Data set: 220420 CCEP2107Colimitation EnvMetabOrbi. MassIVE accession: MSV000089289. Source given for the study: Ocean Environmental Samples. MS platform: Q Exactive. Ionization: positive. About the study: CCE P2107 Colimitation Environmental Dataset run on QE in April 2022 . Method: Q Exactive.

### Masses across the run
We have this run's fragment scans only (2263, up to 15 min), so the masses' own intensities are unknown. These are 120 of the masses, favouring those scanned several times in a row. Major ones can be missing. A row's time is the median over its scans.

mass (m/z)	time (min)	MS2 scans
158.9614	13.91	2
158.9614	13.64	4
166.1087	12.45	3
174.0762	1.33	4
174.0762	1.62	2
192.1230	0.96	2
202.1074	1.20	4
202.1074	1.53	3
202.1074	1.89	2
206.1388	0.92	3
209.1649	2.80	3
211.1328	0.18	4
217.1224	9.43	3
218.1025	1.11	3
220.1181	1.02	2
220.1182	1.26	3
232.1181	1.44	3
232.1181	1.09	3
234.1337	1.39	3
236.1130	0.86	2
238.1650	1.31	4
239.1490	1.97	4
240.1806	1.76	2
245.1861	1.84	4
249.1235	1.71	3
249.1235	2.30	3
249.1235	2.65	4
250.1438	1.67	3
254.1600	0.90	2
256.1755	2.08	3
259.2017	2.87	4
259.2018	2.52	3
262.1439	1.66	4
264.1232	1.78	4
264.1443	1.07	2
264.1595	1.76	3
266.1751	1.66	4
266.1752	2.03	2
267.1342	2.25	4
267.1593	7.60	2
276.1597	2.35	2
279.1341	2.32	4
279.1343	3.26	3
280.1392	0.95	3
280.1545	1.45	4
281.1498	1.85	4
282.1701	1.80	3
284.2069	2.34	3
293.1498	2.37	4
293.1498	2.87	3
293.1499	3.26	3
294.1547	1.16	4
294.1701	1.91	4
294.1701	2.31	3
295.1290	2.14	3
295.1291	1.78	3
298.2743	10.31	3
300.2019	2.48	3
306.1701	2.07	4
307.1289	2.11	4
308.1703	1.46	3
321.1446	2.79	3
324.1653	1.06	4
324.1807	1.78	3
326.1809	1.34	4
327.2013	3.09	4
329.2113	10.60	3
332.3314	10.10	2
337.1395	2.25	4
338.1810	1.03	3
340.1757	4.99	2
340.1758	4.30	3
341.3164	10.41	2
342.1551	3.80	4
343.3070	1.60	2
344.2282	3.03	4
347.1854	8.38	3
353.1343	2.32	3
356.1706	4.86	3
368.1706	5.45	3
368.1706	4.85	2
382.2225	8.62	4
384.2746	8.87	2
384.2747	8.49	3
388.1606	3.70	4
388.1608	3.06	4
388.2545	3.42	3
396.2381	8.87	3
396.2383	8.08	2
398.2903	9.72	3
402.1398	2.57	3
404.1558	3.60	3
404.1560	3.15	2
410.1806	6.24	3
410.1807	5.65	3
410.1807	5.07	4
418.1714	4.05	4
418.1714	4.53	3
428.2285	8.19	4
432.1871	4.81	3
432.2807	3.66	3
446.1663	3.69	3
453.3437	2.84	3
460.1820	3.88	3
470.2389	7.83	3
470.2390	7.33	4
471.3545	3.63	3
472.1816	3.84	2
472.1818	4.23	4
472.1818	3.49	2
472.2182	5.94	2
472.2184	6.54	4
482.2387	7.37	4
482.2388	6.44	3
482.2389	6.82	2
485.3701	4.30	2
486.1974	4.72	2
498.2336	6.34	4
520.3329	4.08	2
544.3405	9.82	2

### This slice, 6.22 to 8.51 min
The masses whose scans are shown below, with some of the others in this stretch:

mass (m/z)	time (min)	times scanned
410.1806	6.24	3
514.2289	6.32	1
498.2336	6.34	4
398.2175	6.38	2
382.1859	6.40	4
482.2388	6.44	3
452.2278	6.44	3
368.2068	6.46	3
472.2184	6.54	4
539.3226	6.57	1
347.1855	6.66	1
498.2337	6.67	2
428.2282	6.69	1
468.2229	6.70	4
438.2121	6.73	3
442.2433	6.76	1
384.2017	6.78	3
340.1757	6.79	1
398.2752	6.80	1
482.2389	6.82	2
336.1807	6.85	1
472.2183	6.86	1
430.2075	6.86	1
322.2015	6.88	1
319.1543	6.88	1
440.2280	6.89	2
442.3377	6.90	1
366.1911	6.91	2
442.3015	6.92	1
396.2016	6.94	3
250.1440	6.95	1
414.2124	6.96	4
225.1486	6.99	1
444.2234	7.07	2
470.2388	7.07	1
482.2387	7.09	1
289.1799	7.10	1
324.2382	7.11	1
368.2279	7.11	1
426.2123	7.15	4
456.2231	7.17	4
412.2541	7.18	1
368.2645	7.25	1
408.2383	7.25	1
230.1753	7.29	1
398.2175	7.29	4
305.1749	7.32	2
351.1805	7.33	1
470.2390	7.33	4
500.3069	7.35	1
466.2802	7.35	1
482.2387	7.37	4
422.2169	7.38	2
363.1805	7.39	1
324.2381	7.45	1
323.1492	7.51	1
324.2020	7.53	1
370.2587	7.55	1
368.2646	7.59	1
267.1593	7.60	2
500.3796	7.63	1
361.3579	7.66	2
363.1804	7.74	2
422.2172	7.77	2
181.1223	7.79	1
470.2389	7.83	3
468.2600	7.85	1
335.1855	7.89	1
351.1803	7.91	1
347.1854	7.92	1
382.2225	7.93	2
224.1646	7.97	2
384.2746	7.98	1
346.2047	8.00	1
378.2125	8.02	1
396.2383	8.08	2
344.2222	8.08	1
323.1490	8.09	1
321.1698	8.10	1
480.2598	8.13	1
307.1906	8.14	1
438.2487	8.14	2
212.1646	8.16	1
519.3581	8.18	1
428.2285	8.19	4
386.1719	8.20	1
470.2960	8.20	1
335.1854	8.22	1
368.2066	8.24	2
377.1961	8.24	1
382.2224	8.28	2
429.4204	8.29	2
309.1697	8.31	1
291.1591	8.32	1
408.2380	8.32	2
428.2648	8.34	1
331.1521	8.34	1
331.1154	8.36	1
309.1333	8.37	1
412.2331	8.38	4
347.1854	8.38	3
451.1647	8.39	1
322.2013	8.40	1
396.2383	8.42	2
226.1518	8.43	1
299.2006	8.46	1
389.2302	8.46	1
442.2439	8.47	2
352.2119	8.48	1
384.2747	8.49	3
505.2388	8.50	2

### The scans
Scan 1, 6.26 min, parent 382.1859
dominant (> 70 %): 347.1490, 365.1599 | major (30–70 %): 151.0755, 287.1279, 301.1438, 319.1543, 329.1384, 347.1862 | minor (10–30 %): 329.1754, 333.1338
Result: Ion C19H28NO7+, likely [M+NH4]+ of C19H24O7; structure open. Confidence 0.94.
Peak formulas, by exact mass:
151.0755 C9H11O2+
287.1279 C17H19O4+
301.1438 C18H21O4+
319.1543 C18H23O5+ (loss of CH5NO2)
329.1384 C19H21O5+ (loss of 2 H2O + NH3)
333.1338 C18H21O6+
347.1490 C19H23O6+ (loss of H2O + NH3)
365.1599 C19H25O7+ (loss of NH3)

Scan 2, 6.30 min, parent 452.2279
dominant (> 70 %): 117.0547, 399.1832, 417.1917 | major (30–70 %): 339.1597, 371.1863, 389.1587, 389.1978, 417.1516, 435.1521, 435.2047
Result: Ion C23H34NO8+, likely [M+NH4]+ of C23H30O8; structure open. Confidence 0.94.
Peak formulas, by exact mass:
117.0547 C5H9O3+
339.1597 C21H23O4+
371.1863 C22H27O5+
389.1587 C21H25O7+
417.1917 C23H29O7+ (loss of H2O + NH3)

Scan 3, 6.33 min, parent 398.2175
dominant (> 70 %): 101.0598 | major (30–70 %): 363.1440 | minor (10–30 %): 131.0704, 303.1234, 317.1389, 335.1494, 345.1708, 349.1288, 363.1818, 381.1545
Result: Ion C20H32NO7+, likely [M+NH4]+ of C20H28O7; structure open. Confidence 0.94.
Peak formulas, by exact mass:
101.0598 C5H9O2+
131.0704 C6H11O3+
303.1234 C17H19O5+
317.1389 C18H21O5+
335.1494 C18H23O6+
345.1708 C20H25O5+ (loss of 2 H2O + NH3)

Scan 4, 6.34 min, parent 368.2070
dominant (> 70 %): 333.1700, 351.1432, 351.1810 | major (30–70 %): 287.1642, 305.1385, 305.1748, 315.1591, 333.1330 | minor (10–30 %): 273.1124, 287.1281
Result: Ion C19H30NO6+, likely [M+NH4]+ of C19H26O6; structure open. Confidence 0.96.
Peak formulas, by exact mass:
273.1124 C16H17O4+
287.1281 C17H19O4+
287.1642 C18H23O3+
305.1385 C17H21O5+
305.1748 C18H25O4+ (loss of CH5NO2)
315.1591 C19H23O4+ (loss of 2 H2O + NH3)
333.1700 C19H25O5+ (loss of H2O + NH3)
351.1810 C19H27O6+ (loss of NH3)

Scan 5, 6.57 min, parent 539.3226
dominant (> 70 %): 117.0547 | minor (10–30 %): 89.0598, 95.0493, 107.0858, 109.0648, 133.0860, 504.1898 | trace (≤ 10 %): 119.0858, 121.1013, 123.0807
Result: By mass alone: 133.0860 C6H13O3+, 123.0807 C8H11O+, 121.1013 C9H13+, 119.0858 C9H11+, 117.0547 C5H9O3+, 109.0648 C7H9O+, 107.0858 C8H11+, 95.0493 C6H7O+, 89.0598 C4H9O2+. Commonly read as 89.0598 (polyethylene glycol unit), though other structures fit. Ranked ion formulas (unconfirmed): C29H47O9+ 0.38. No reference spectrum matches.

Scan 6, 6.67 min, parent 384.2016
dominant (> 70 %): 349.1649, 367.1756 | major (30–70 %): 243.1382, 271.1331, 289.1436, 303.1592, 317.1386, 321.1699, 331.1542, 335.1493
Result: Ion C19H30NO7+, likely [M+NH4]+ of C19H26O7; structure open. Confidence 0.98.
Peak formulas, by exact mass:
243.1382 C16H19O2+
271.1331 C17H19O3+
289.1436 C17H21O4+
303.1592 C18H23O4+
317.1386 C18H21O5+
321.1699 C18H25O5+ (loss of CH5NO2)
331.1542 C19H23O5+ (loss of 2 H2O + NH3)
335.1493 C18H23O6+
349.1649 C19H25O6+ (loss of H2O + NH3)
367.1756 C19H27O7+ (loss of NH3)

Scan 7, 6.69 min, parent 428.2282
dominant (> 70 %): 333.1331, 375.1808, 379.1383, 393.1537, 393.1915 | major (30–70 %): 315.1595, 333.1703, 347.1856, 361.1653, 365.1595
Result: Ion formula C21H34NO8+; adduct and structure open. Confidence 0.97.
Peak formulas, by exact mass:
315.1595 C19H23O4+
333.1331 C18H21O6+
333.1703 C19H25O5+
347.1856 C20H27O5+
361.1653 C20H25O6+
365.1595 C19H25O7+
375.1808 C21H27O6+ (loss of 2 H2O + NH3)
393.1915 C21H29O7+ (loss of H2O + NH3)

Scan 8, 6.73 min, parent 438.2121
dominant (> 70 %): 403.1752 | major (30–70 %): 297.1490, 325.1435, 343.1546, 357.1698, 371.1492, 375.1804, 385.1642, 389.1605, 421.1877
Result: Ion C22H32NO8+, likely [M+NH4]+ of C22H28O8; structure open. Confidence 0.95.
Peak formulas, by exact mass:
297.1490 C19H21O3+
325.1435 C20H21O4+
343.1546 C20H23O5+
357.1698 C21H25O5+
371.1492 C21H23O6+
375.1804 C21H27O6+ (loss of CH5NO2)
385.1642 C22H25O6+ (loss of 2 H2O + NH3)
389.1605 C21H25O7+
403.1752 C22H27O7+ (loss of H2O + NH3)

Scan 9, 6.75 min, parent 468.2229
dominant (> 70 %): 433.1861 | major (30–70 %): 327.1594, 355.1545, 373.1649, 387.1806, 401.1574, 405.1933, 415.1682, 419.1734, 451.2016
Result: Ion C23H34NO9+, likely [M+NH4]+ of C23H30O9; structure open. Confidence 0.94.
Peak formulas, by exact mass:
327.1594 C20H23O4+
355.1545 C21H23O5+
373.1649 C21H25O6+
387.1806 C22H27O6+
433.1861 C23H29O8+ (loss of H2O + NH3)

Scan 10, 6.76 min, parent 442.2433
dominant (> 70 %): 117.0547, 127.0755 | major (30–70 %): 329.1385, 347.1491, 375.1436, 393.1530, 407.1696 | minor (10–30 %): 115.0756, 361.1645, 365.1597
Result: Ion C22H36NO8+, likely [M+NH4]+ of C22H32O8; structure open. Confidence 0.93.
Chance of each structure for C22H32O8 [M+NH4]+:
Nigakilactone h, COC1=CC(C)C2CC3OC(=O)CC4(O)C(C)(O)C(OC)C(O)C(C2(C)C1=O)C34C, p=0.11
none of these, p=0.89
Peak formulas, by exact mass:
115.0756 C6H11O2+
117.0547 C5H9O3+
127.0755 C7H11O2+
329.1385 C19H21O5+
347.1491 C19H23O6+
361.1645 C20H25O6+
365.1597 C19H25O7+

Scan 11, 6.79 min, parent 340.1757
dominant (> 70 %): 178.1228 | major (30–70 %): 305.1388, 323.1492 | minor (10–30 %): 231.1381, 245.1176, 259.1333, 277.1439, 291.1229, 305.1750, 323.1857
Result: Ion formula C17H26NO6+; adduct and structure open. Confidence 1.00.
Peak formulas, by exact mass:
178.1228 C11H16NO+
231.1381 C15H19O2+
245.1176 C15H17O3+
259.1333 C16H19O3+
277.1439 C16H21O4+ (loss of CH5NO2)
291.1229 C16H19O5+
305.1388 C17H21O5+ (loss of H2O + NH3)
323.1492 C17H23O6+ (loss of NH3)

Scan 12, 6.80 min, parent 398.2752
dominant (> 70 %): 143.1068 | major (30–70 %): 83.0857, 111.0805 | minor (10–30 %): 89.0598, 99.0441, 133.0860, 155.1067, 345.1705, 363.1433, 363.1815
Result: Ion C18H40NO8+, likely [M+NH4]+ of C18H36O8; structure open. Confidence 0.99.
Peak formulas, by exact mass:
83.0857 C6H11+
89.0598 C4H9O2+
99.0441 C5H7O2+
111.0805 C7H11O+
133.0860 C6H13O3+
143.1068 C8H15O2+
155.1067 C9H15O2+

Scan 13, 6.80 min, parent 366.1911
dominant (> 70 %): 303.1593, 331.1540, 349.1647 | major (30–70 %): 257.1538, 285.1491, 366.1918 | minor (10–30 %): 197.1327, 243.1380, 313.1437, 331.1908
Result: Ion C19H28NO6+, likely [M+NH4]+ of C19H24O6; structure open. Confidence 0.98.
Peak formulas, by exact mass:
197.1327 C15H17+
243.1380 C16H19O2+
257.1538 C17H21O2+
285.1491 C18H21O3+
303.1593 C18H23O4+ (loss of CH5NO2)
313.1437 C19H21O4+ (loss of 2 H2O + NH3)
331.1540 C19H23O5+ (loss of H2O + NH3)
349.1647 C19H25O6+ (loss of NH3)
366.1918 C19H28NO6+ (precursor)

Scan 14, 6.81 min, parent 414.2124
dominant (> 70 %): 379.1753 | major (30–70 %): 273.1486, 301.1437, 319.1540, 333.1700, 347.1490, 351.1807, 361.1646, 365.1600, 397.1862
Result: Ion C20H32NO8+, likely [M+NH4]+ of C20H28O8; structure open. Confidence 0.97.
Peak formulas, by exact mass:
273.1486 C17H21O3+
301.1437 C18H21O4+
319.1540 C18H23O5+
333.1700 C19H25O5+
347.1490 C19H23O6+
351.1807 C19H27O6+ (loss of CH5NO2)
361.1646 C20H25O6+ (loss of 2 H2O + NH3)
365.1600 C19H25O7+
379.1753 C20H27O7+ (loss of H2O + NH3)
397.1862 C20H29O8+ (loss of NH3)

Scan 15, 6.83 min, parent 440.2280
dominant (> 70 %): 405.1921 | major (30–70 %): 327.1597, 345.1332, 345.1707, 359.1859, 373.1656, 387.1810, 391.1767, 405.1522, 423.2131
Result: Ion C22H34NO8+, likely [M+NH4]+ of C22H30O8; structure open. Confidence 0.96.
Peak formulas, by exact mass:
327.1597 C20H23O4+
345.1332 C19H21O6+
345.1707 C20H25O5+
359.1859 C21H27O5+
373.1656 C21H25O6+
387.1810 C22H27O6+ (loss of 2 H2O + NH3)
405.1921 C22H29O7+ (loss of H2O + NH3)

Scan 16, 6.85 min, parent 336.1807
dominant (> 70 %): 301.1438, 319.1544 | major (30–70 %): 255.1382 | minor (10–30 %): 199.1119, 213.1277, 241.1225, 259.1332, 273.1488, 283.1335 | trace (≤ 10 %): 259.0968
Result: Ion C18H26NO5+, likely [M+NH4]+ of C18H22O5; structure open. Confidence 0.99.
Peak formulas, by exact mass:
199.1119 C14H15O+
213.1277 C15H17O+
241.1225 C16H17O2+
255.1382 C17H19O2+
259.0968 C15H15O4+
259.1332 C16H19O3+ (loss of C2H7NO2)
273.1488 C17H21O3+ (loss of CH5NO2)
283.1335 C18H19O3+ (loss of 2 H2O + NH3)
301.1438 C18H21O4+ (loss of H2O + NH3)
319.1544 C18H23O5+ (loss of NH3)

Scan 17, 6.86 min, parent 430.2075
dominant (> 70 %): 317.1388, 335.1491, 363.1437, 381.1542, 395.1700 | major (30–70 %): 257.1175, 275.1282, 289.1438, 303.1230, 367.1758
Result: Ion formula C20H32NO9+; adduct and structure open. Confidence 1.00.
Peak formulas, by exact mass:
289.1438 C17H21O4+
303.1230 C17H19O5+
317.1388 C18H21O5+
335.1491 C18H23O6+
363.1437 C19H23O7+
367.1758 C19H27O7+ (loss of CH5NO2)
381.1542 C19H25O8+
395.1700 C20H27O8+ (loss of H2O + NH3)

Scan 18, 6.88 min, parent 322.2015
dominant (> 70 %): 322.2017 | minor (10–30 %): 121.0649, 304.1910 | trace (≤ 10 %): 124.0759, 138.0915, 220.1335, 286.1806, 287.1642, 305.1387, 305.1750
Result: Ion formula C18H28NO4+; adduct and structure open. Confidence 1.00.
Peak formulas, by exact mass:
121.0649 C8H9O+
124.0759 C7H10NO+
138.0915 C8H12NO+
220.1335 C13H18NO2+
286.1806 C18H24NO2+ (loss of 2 H2O)
287.1642 C18H23O3+ (loss of H2O + NH3)
304.1910 C18H26NO3+ (loss of H2O)
305.1750 C18H25O4+ (loss of NH3)
322.2017 C18H28NO4+ (precursor)

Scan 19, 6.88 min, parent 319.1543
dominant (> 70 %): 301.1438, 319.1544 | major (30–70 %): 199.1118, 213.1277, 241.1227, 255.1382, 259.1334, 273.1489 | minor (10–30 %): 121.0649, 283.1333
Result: Elutes with scan 16, and the two masses fit one molecule, C18H22O5, as [M+NH4]+ there and [M+H]+ here. So this ion is probably C18H23O5+.
Peak formulas, by exact mass:
121.0649 C8H9O+
199.1118 C14H15O+
213.1277 C15H17O+
241.1227 C16H17O2+ (loss of C2H6O3)
255.1382 C17H19O2+ (loss of CH2O2 + H2O)
259.1334 C16H19O3+ (loss of C2H4O2)
273.1489 C17H21O3+ (loss of CH2O2)
283.1333 C18H19O3+ (loss of 2 H2O)
301.1438 C18H21O4+ (loss of H2O)
319.1544 C18H23O5+ (precursor)

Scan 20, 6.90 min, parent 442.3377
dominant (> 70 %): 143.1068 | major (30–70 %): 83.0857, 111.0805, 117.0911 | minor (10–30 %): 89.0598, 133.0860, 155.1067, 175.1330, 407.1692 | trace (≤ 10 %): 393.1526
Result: Ion C21H48NO8+, likely [M+NH4]+ of C21H44O8; structure open. Confidence 0.97.
Peak formulas, by exact mass:
83.0857 C6H11+
89.0598 C4H9O2+
111.0805 C7H11O+
117.0911 C6H13O2+
133.0860 C6H13O3+
143.1068 C8H15O2+
155.1067 C9H15O2+
175.1330 C9H19O3+

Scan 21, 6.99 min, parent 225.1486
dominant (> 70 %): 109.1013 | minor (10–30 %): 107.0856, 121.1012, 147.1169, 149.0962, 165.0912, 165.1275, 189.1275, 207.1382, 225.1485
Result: Level 3: related to the [M+H]+ ion of 7-methylidene-10-oxo-4-propan-2-ylundec-5-enoic acid, C=C(C=CC(CCC(=O)O)C(C)C)CCC(C)=O, with -C2H4 (-28.0313 Da). (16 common, 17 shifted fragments) Likely C13H20O3, observed as [M+H]+. The link is tentative.
Peak formulas, by exact mass:
107.0856 C8H11+
109.1013 C8H13+
121.1012 C9H13+
147.1169 C11H15+ (loss of C2H6O3)
149.0962 C10H13O+ (loss of C3H8O2)
165.0912 C10H13O2+ (loss of C3H8O)
165.1275 C11H17O+ (loss of C2H4O2)
189.1275 C13H17O+ (loss of 2 H2O)
207.1382 C13H19O2+ (loss of H2O)
225.1485 C13H21O3+ (precursor)

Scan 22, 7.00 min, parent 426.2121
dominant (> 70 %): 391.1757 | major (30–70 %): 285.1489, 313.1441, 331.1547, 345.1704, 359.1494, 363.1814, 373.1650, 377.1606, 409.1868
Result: Ion C21H32NO8+, likely [M+NH4]+ of C21H28O8; structure open. Confidence 0.97.
Peak formulas, by exact mass:
285.1489 C18H21O3+
313.1441 C19H21O4+
331.1547 C19H23O5+
345.1704 C20H25O5+
359.1494 C20H23O6+
363.1814 C20H27O6+ (loss of CH5NO2)
373.1650 C21H25O6+ (loss of 2 H2O + NH3)
377.1606 C20H25O7+
391.1757 C21H27O7+ (loss of H2O + NH3)
409.1868 C21H29O8+ (loss of NH3)

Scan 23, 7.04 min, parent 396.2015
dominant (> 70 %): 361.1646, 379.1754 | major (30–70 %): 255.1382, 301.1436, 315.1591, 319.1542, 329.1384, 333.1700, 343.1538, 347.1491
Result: Ion C20H30NO7+, likely [M+NH4]+ of C20H26O7; structure open. Confidence 0.97.
Peak formulas, by exact mass:
255.1382 C17H19O2+
301.1436 C18H21O4+
315.1591 C19H23O4+
319.1542 C18H23O5+ (loss of C2H7NO2)
329.1384 C19H21O5+
333.1700 C19H25O5+ (loss of CH5NO2)
343.1538 C20H23O5+ (loss of 2 H2O + NH3)
347.1491 C19H23O6+
361.1646 C20H25O6+ (loss of H2O + NH3)
379.1754 C20H27O7+ (loss of NH3)

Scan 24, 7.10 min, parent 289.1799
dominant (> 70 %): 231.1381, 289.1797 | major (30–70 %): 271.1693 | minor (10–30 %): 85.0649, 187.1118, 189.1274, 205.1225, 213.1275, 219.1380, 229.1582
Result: Ion formula C18H25O3+; adduct and structure open. Confidence 1.00.
Peak formulas, by exact mass:
85.0649 C5H9O+
187.1118 C13H15O+
189.1274 C13H17O+
205.1225 C13H17O2+ (loss of C5H8O)
213.1275 C15H17O+ (loss of C3H8O2)
219.1380 C14H19O2+ (loss of C4H6O)
229.1582 C16H21O+ (loss of C2H4O2)
231.1381 C15H19O2+ (loss of C3H6O)
271.1693 C18H23O2+ (loss of H2O)
289.1797 C18H25O3+ (precursor)

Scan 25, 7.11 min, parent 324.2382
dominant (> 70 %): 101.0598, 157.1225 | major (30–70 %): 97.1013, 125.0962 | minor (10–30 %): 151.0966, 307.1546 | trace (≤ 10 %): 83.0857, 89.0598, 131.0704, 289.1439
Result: Ion C15H34NO6+, likely [M+NH4]+ of C15H30O6; structure open. Confidence 0.98.
Peak formulas, by exact mass:
83.0857 C6H11+
89.0598 C4H9O2+
97.1013 C7H13+
101.0598 C5H9O2+
125.0962 C8H13O+
131.0704 C6H11O3+
151.0966 C6H15O4+
157.1225 C9H17O2+

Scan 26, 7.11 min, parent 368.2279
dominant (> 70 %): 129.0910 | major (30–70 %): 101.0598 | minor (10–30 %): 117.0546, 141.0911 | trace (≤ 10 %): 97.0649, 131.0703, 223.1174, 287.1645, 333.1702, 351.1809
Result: Ion C16H34NO8+, likely [M+NH4]+ of C16H30O8; structure open. Confidence 0.93.
Peak formulas, by exact mass:
97.0649 C6H9O+
101.0598 C5H9O2+
117.0546 C5H9O3+
129.0910 C7H13O2+
131.0703 C6H11O3+
141.0911 C8H13O2+
223.1174 C9H19O6+

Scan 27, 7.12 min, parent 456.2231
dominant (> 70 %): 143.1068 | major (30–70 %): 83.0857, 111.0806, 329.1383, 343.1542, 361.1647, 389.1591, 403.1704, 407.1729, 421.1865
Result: Ion C22H34NO9+, likely [M+NH4]+ of C22H30O9; structure open. Confidence 0.94.
Peak formulas, by exact mass:
83.0857 C6H11+
111.0806 C7H11O+
143.1068 C8H15O2+
329.1383 C19H21O5+
343.1542 C20H23O5+
361.1647 C20H25O6+
389.1591 C21H25O7+
421.1865 C22H29O8+ (loss of H2O + NH3)

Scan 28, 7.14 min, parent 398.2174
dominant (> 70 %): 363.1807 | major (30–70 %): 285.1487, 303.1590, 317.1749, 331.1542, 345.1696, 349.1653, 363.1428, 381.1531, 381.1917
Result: Ion C20H32NO7+, likely [M+NH4]+ of C20H28O7; structure open. Confidence 0.98.
Peak formulas, by exact mass:
285.1487 C18H21O3+
303.1590 C18H23O4+
317.1749 C19H25O4+
331.1542 C19H23O5+
345.1696 C20H25O5+ (loss of 2 H2O + NH3)
349.1653 C19H25O6+
363.1807 C20H27O6+ (loss of H2O + NH3)
381.1917 C20H29O7+ (loss of NH3)

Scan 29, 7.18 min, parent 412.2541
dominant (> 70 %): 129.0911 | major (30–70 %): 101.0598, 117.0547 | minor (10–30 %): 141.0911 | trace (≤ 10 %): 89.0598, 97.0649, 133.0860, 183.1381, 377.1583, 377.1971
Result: Ion C18H38NO9+, likely [M+NH4]+ of C18H34O9; structure open. Confidence 0.98.
Peak formulas, by exact mass:
89.0598 C4H9O2+
97.0649 C6H9O+
101.0598 C5H9O2+
117.0547 C5H9O3+
129.0911 C7H13O2+
133.0860 C6H13O3+
141.0911 C8H13O2+
183.1381 C11H19O2+

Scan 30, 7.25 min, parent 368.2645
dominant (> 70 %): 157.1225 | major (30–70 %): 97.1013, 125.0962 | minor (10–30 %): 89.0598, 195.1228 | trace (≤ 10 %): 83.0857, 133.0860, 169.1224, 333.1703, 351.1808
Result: Ion C17H38NO7+, likely [M+NH4]+ of C17H34O7; structure open. Confidence 0.94.
Peak formulas, by exact mass:
83.0857 C6H11+
89.0598 C4H9O2+
97.1013 C7H13+
125.0962 C8H13O+
133.0860 C6H13O3+
157.1225 C9H17O2+
169.1224 C10H17O2+
195.1228 C8H19O5+

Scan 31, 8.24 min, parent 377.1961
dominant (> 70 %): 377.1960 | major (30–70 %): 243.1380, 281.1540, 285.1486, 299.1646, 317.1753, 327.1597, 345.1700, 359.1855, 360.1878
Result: Ion formula C21H29O6+; adduct and structure open. Confidence 1.00.
Peak formulas, by exact mass:
243.1380 C16H19O2+
281.1540 C19H21O2+
285.1486 C18H21O3+ (loss of C3H8O3)
299.1646 C19H23O3+ (loss of C2H6O3)
317.1753 C19H25O4+ (loss of C2H4O2)
327.1597 C20H23O4+
345.1700 C20H25O5+ (loss of CH4O)
359.1855 C21H27O5+ (loss of H2O)
377.1960 C21H29O6+ (precursor)

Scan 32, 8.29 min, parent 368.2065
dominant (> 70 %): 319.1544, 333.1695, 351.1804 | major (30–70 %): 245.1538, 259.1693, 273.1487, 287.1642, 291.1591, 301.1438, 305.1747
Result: Ion C19H30NO6+, likely [M+NH4]+ of C19H26O6; structure open. Confidence 0.98.
Peak formulas, by exact mass:
245.1538 C16H21O2+
259.1693 C17H23O2+
273.1487 C17H21O3+
287.1642 C18H23O3+
291.1591 C17H23O4+ (loss of C2H7NO2)
301.1438 C18H21O4+
305.1747 C18H25O4+ (loss of CH5NO2)
319.1544 C18H23O5+
333.1695 C19H25O5+ (loss of H2O + NH3)
351.1804 C19H27O6+ (loss of NH3)

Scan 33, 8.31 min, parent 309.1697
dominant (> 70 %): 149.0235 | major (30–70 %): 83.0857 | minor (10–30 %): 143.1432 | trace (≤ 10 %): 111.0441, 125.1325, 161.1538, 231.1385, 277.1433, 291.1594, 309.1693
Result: Ion C17H25O5+, likely [M+H]+ of C17H24O5; structure open. Confidence 0.99.
Peak formulas, by exact mass:
83.0857 C6H11+
111.0441 C6H7O2+
125.1325 C9H17+
143.1432 C9H19O+
149.0235 C8H5O3+
161.1538 C9H21O2+
231.1385 C15H19O2+ (loss of C2H6O3)
309.1693 C17H25O5+ (precursor)

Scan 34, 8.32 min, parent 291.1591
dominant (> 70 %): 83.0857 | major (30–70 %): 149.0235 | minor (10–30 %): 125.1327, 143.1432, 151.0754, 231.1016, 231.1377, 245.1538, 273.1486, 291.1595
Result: Elutes with scan 33, and together they fit one molecule, C17H24O5, as [M+H]+ there and [M+H-H2O]+ here. That would make the ion C17H23O4+.
Peak formulas, by exact mass:
83.0857 C6H11+
125.1327 C9H17+
143.1432 C9H19O+
149.0235 C8H5O3+
151.0754 C9H11O2+
231.1016 C14H15O3+ (loss of C3H8O)
231.1377 C15H19O2+ (loss of C2H4O2)
245.1538 C16H21O2+ (loss of CH2O2)
273.1486 C17H21O3+ (loss of H2O)
291.1595 C17H23O4+ (precursor)

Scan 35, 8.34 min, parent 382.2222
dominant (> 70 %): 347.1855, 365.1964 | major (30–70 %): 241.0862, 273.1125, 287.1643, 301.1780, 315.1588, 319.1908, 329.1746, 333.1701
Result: Ion C20H32NO6+, likely [M+NH4]+ of C20H28O6; structure open. Confidence 0.97.
Peak formulas, by exact mass:
287.1643 C18H23O3+
315.1588 C19H23O4+
319.1908 C19H27O4+ (loss of CH5NO2)
329.1746 C20H25O4+ (loss of 2 H2O + NH3)
333.1701 C19H25O5+
347.1855 C20H27O5+ (loss of H2O + NH3)
365.1964 C20H29O6+ (loss of NH3)

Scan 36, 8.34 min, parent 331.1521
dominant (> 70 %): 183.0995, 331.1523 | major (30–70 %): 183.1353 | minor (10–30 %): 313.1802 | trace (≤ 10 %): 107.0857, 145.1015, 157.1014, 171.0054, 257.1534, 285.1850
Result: Elutes with scan 33, and the two masses fit one molecule, C17H24O5, as [M+H]+ there and [M+Na]+ here. Tentatively Mono-hydroxy-isononyl phthalate, CC(O)CCC(C)CCCOC(=O)c1ccccc1C(=O)O or a related isomer (C17H24O5, [M+Na]+). Confidence 0.53.
Peak formulas, by exact mass:
107.0857 C8H11+
145.1015 C11H13+
157.1014 C12H13+
183.0995 C8H16NaO3+
183.1353 C9H20NaO2+
257.1534 C17H21O2+
331.1523 C17H24NaO5+ (precursor)

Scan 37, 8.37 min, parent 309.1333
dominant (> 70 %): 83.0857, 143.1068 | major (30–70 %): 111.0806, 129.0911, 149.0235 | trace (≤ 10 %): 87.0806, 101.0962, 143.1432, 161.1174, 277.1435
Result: Ion C16H21O6+, likely [M+H]+ of C16H20O6; structure open. Confidence 1.00.
Peak formulas, by exact mass:
83.0857 C6H11+
101.0962 C6H13O+
111.0806 C7H11O+
129.0911 C7H13O2+
143.1068 C8H15O2+
149.0235 C8H5O3+
161.1174 C8H17O3+

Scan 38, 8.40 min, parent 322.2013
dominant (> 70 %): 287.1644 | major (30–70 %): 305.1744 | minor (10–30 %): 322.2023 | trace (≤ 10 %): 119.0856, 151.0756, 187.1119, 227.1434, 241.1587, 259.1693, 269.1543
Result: Level 3: related to the [M+NH4]+ ion of Psilostachyin B, C=C1C(=O)OC2C1CCC(C)=C1CCC(=O)OC12C, with +C3H6 (+42.0470 Da). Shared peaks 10, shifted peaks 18. Ion C18H28NO4+, neutral C18H24O4. The scaffold is a hypothesis.
Peak formulas, by exact mass:
119.0856 C9H11+
187.1119 C13H15O+
227.1434 C16H19O+
241.1587 C17H21O+
259.1693 C17H23O2+ (loss of CH5NO2)
269.1543 C18H21O2+ (loss of 2 H2O + NH3)
287.1644 C18H23O3+ (loss of H2O + NH3)
305.1744 C18H25O4+ (loss of NH3)
322.2023 C18H28NO4+ (precursor)

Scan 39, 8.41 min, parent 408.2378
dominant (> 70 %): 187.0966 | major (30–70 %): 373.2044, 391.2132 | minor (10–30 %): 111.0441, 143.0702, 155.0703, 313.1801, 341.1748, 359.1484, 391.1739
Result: Ion C22H34NO6+, likely [M+NH4]+ of C22H30O6; structure open. Confidence 0.99.
Peak formulas, by exact mass:
111.0441 C6H7O2+
143.0702 C7H11O3+
155.0703 C8H11O3+
187.0966 C9H15O4+
313.1801 C20H25O3+
341.1748 C21H25O4+

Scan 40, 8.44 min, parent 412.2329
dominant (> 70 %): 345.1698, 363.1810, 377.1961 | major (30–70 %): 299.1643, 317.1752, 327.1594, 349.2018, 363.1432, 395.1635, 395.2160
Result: Ion C21H34NO7+, likely [M+NH4]+ of C21H30O7; structure open. Confidence 0.98.
Peak formulas, by exact mass:
299.1643 C19H23O3+
317.1752 C19H25O4+
327.1594 C20H23O4+
345.1698 C20H25O5+
349.2018 C20H29O5+ (loss of CH5NO2)
363.1810 C20H27O6+
377.1961 C21H29O6+ (loss of H2O + NH3)

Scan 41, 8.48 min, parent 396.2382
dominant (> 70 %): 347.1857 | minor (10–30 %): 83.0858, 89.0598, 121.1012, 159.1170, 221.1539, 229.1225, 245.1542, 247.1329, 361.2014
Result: Ion C21H34NO6+, likely [M+NH4]+ of C21H30O6; structure open. Confidence 0.96.
Peak formulas, by exact mass:
83.0858 C6H11+
121.1012 C9H13+
159.1170 C12H15+
221.1539 C14H21O2+
245.1542 C16H21O2+
247.1329 C15H19O3+
347.1857 C20H27O5+
361.2014 C21H29O5+ (loss of H2O + NH3)

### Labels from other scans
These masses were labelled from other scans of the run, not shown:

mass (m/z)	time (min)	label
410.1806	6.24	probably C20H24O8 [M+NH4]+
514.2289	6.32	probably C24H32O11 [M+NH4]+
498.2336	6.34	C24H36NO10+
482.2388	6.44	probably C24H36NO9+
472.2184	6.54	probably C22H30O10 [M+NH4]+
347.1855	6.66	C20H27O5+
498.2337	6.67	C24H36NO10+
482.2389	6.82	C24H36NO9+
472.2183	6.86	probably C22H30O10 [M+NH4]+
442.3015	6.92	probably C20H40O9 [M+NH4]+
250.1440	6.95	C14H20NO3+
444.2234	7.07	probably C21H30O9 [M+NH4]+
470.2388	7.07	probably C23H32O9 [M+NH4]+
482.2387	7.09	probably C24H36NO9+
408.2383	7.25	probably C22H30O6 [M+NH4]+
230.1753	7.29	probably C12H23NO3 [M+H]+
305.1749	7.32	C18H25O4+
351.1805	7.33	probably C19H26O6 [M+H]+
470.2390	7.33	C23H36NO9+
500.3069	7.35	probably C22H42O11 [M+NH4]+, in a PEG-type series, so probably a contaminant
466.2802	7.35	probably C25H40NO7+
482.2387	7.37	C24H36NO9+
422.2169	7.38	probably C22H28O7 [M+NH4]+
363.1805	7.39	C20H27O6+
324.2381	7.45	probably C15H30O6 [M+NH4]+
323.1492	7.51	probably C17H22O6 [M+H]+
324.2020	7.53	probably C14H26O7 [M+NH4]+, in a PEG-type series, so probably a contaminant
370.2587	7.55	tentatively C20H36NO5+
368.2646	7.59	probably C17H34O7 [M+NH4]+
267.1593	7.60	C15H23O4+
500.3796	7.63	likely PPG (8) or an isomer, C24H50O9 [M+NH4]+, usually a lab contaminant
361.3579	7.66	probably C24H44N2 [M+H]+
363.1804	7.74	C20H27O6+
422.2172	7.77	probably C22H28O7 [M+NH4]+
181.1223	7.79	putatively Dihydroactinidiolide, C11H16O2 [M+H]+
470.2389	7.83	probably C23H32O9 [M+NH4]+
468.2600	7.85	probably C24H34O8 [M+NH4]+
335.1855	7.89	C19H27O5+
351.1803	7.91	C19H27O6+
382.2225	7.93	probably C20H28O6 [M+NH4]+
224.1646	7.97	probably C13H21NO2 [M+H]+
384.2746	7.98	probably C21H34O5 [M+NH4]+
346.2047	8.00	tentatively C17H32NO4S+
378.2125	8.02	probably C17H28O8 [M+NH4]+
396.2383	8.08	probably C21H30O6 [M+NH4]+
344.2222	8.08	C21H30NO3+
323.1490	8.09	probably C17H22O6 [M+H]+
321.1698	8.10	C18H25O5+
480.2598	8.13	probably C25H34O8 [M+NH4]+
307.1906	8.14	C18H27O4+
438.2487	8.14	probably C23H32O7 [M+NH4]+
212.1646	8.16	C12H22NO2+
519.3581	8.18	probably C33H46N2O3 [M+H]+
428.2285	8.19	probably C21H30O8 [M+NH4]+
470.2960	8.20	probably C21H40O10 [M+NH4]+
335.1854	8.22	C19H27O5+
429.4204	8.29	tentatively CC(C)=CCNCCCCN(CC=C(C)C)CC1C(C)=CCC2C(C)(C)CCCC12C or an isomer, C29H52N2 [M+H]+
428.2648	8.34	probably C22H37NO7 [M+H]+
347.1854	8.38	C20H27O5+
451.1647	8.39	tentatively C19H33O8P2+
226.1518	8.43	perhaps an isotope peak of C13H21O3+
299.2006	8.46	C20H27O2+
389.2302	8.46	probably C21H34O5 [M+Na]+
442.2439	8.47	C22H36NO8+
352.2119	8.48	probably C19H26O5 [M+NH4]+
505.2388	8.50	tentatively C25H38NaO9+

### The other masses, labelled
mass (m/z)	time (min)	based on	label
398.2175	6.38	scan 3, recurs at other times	probably C20H28O7 [M+NH4]+ (perhaps background, or a peak's tail)
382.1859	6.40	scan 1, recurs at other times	probably C19H24O7 [M+NH4]+ (perhaps background, or a peak's tail)
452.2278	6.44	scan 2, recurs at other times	probably C23H30O8 [M+NH4]+ (perhaps background, or a peak's tail)
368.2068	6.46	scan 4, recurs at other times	probably C19H26O6 [M+NH4]+ (perhaps background, or a peak's tail)
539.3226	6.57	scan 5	unknown
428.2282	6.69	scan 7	C21H34NO8+
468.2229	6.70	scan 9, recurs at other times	probably C23H30O9 [M+NH4]+ (perhaps background, or a peak's tail)
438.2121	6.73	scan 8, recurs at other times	probably C22H28O8 [M+NH4]+ (perhaps background, or a peak's tail)
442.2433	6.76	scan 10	probably C22H32O8 [M+NH4]+
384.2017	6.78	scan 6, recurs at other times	probably C19H26O7 [M+NH4]+ (perhaps background, or a peak's tail)
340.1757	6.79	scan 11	C17H26NO6+
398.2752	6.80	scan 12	probably C18H36O8 [M+NH4]+
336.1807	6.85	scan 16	probably C18H22O5 [M+NH4]+
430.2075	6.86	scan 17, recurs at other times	C20H32NO9+ (perhaps background, or a peak's tail)
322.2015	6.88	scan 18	C18H28NO4+
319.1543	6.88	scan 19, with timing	probably [M+H]+ of the molecule that gives 336.1807 (C18H22O5)
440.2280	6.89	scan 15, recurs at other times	probably C22H30O8 [M+NH4]+ (perhaps background, or a peak's tail)
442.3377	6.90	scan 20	probably C21H44O8 [M+NH4]+
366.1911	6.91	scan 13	probably C19H24O6 [M+NH4]+
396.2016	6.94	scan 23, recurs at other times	probably C20H26O7 [M+NH4]+ (perhaps background, or a peak's tail)
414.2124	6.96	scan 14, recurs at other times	probably C20H28O8 [M+NH4]+ (perhaps background, or a peak's tail)
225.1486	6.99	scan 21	probably C13H20O3 [M+H]+
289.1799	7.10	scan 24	C18H25O3+
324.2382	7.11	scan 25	probably C15H30O6 [M+NH4]+
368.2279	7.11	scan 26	probably C16H30O8 [M+NH4]+, in a PEG-type series, so probably a contaminant
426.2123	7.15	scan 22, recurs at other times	probably C21H28O8 [M+NH4]+ (perhaps background, or a peak's tail)
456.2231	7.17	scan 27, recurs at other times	probably C22H30O9 [M+NH4]+ (perhaps background, or a peak's tail)
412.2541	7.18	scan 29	probably C18H34O9 [M+NH4]+, in a PEG-type series, so probably a contaminant
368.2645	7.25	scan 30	probably C17H34O7 [M+NH4]+
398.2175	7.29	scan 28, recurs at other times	probably C20H28O7 [M+NH4]+ (perhaps background, or a peak's tail)
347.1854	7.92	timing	probably [M+H-H2O]+ of the molecule that gives 382.2225 (C20H28O6)
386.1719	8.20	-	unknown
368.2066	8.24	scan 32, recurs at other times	probably C19H26O6 [M+NH4]+ (perhaps background, or a peak's tail)
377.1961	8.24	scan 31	C21H29O6+
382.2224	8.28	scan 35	probably C20H28O6 [M+NH4]+
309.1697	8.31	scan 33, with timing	probably [M+H]+ of the molecule that gives 331.1521 (tentatively Mono-hydroxy-isononyl phthalate or an isomer), usually a lab contaminant
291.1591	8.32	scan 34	C17H23O4+
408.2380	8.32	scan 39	probably C22H30O6 [M+NH4]+
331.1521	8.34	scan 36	tentatively Mono-hydroxy-isononyl phthalate or an isomer, C17H24O5 [M+Na]+, usually a lab contaminant
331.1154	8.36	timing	probably [M+Na]+ of the molecule that gives 309.1333 (C16H20O6)
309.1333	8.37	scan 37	probably C16H20O6 [M+H]+
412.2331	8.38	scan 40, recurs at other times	probably C21H30O7 [M+NH4]+ (perhaps background, or a peak's tail)
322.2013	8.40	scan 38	probably C18H24O4 [M+NH4]+
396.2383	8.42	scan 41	probably C21H30O6 [M+NH4]+
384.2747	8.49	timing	probably [M+NH4]+ of the molecule that gives 389.2302 (C21H34O5)

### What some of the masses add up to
- At 6.85 min, 2 masses probably come from one molecule, C18H22O5: 336.1807 [M+NH4]+ and 319.1543 [M+H]+.
- At 7.93 min, 2 masses probably come from one molecule, C20H28O6: 382.2225 [M+NH4]+ and 347.1854 [M+H-H2O]+.
- At 8.34 min, 2 masses probably come from one molecule, tentatively Mono-hydroxy-isononyl phthalate or an isomer (C17H24O5), usually a lab contaminant: 331.1521 [M+Na]+ and 309.1697 [M+H]+.
- At 8.37 min, 2 masses probably come from one molecule, C16H20O6: 309.1333 [M+H]+ and 331.1154 [M+Na]+.
- At 8.46 min, 2 masses probably come from one molecule, C21H34O5: 389.2302 [M+Na]+ and 384.2747 [M+NH4]+.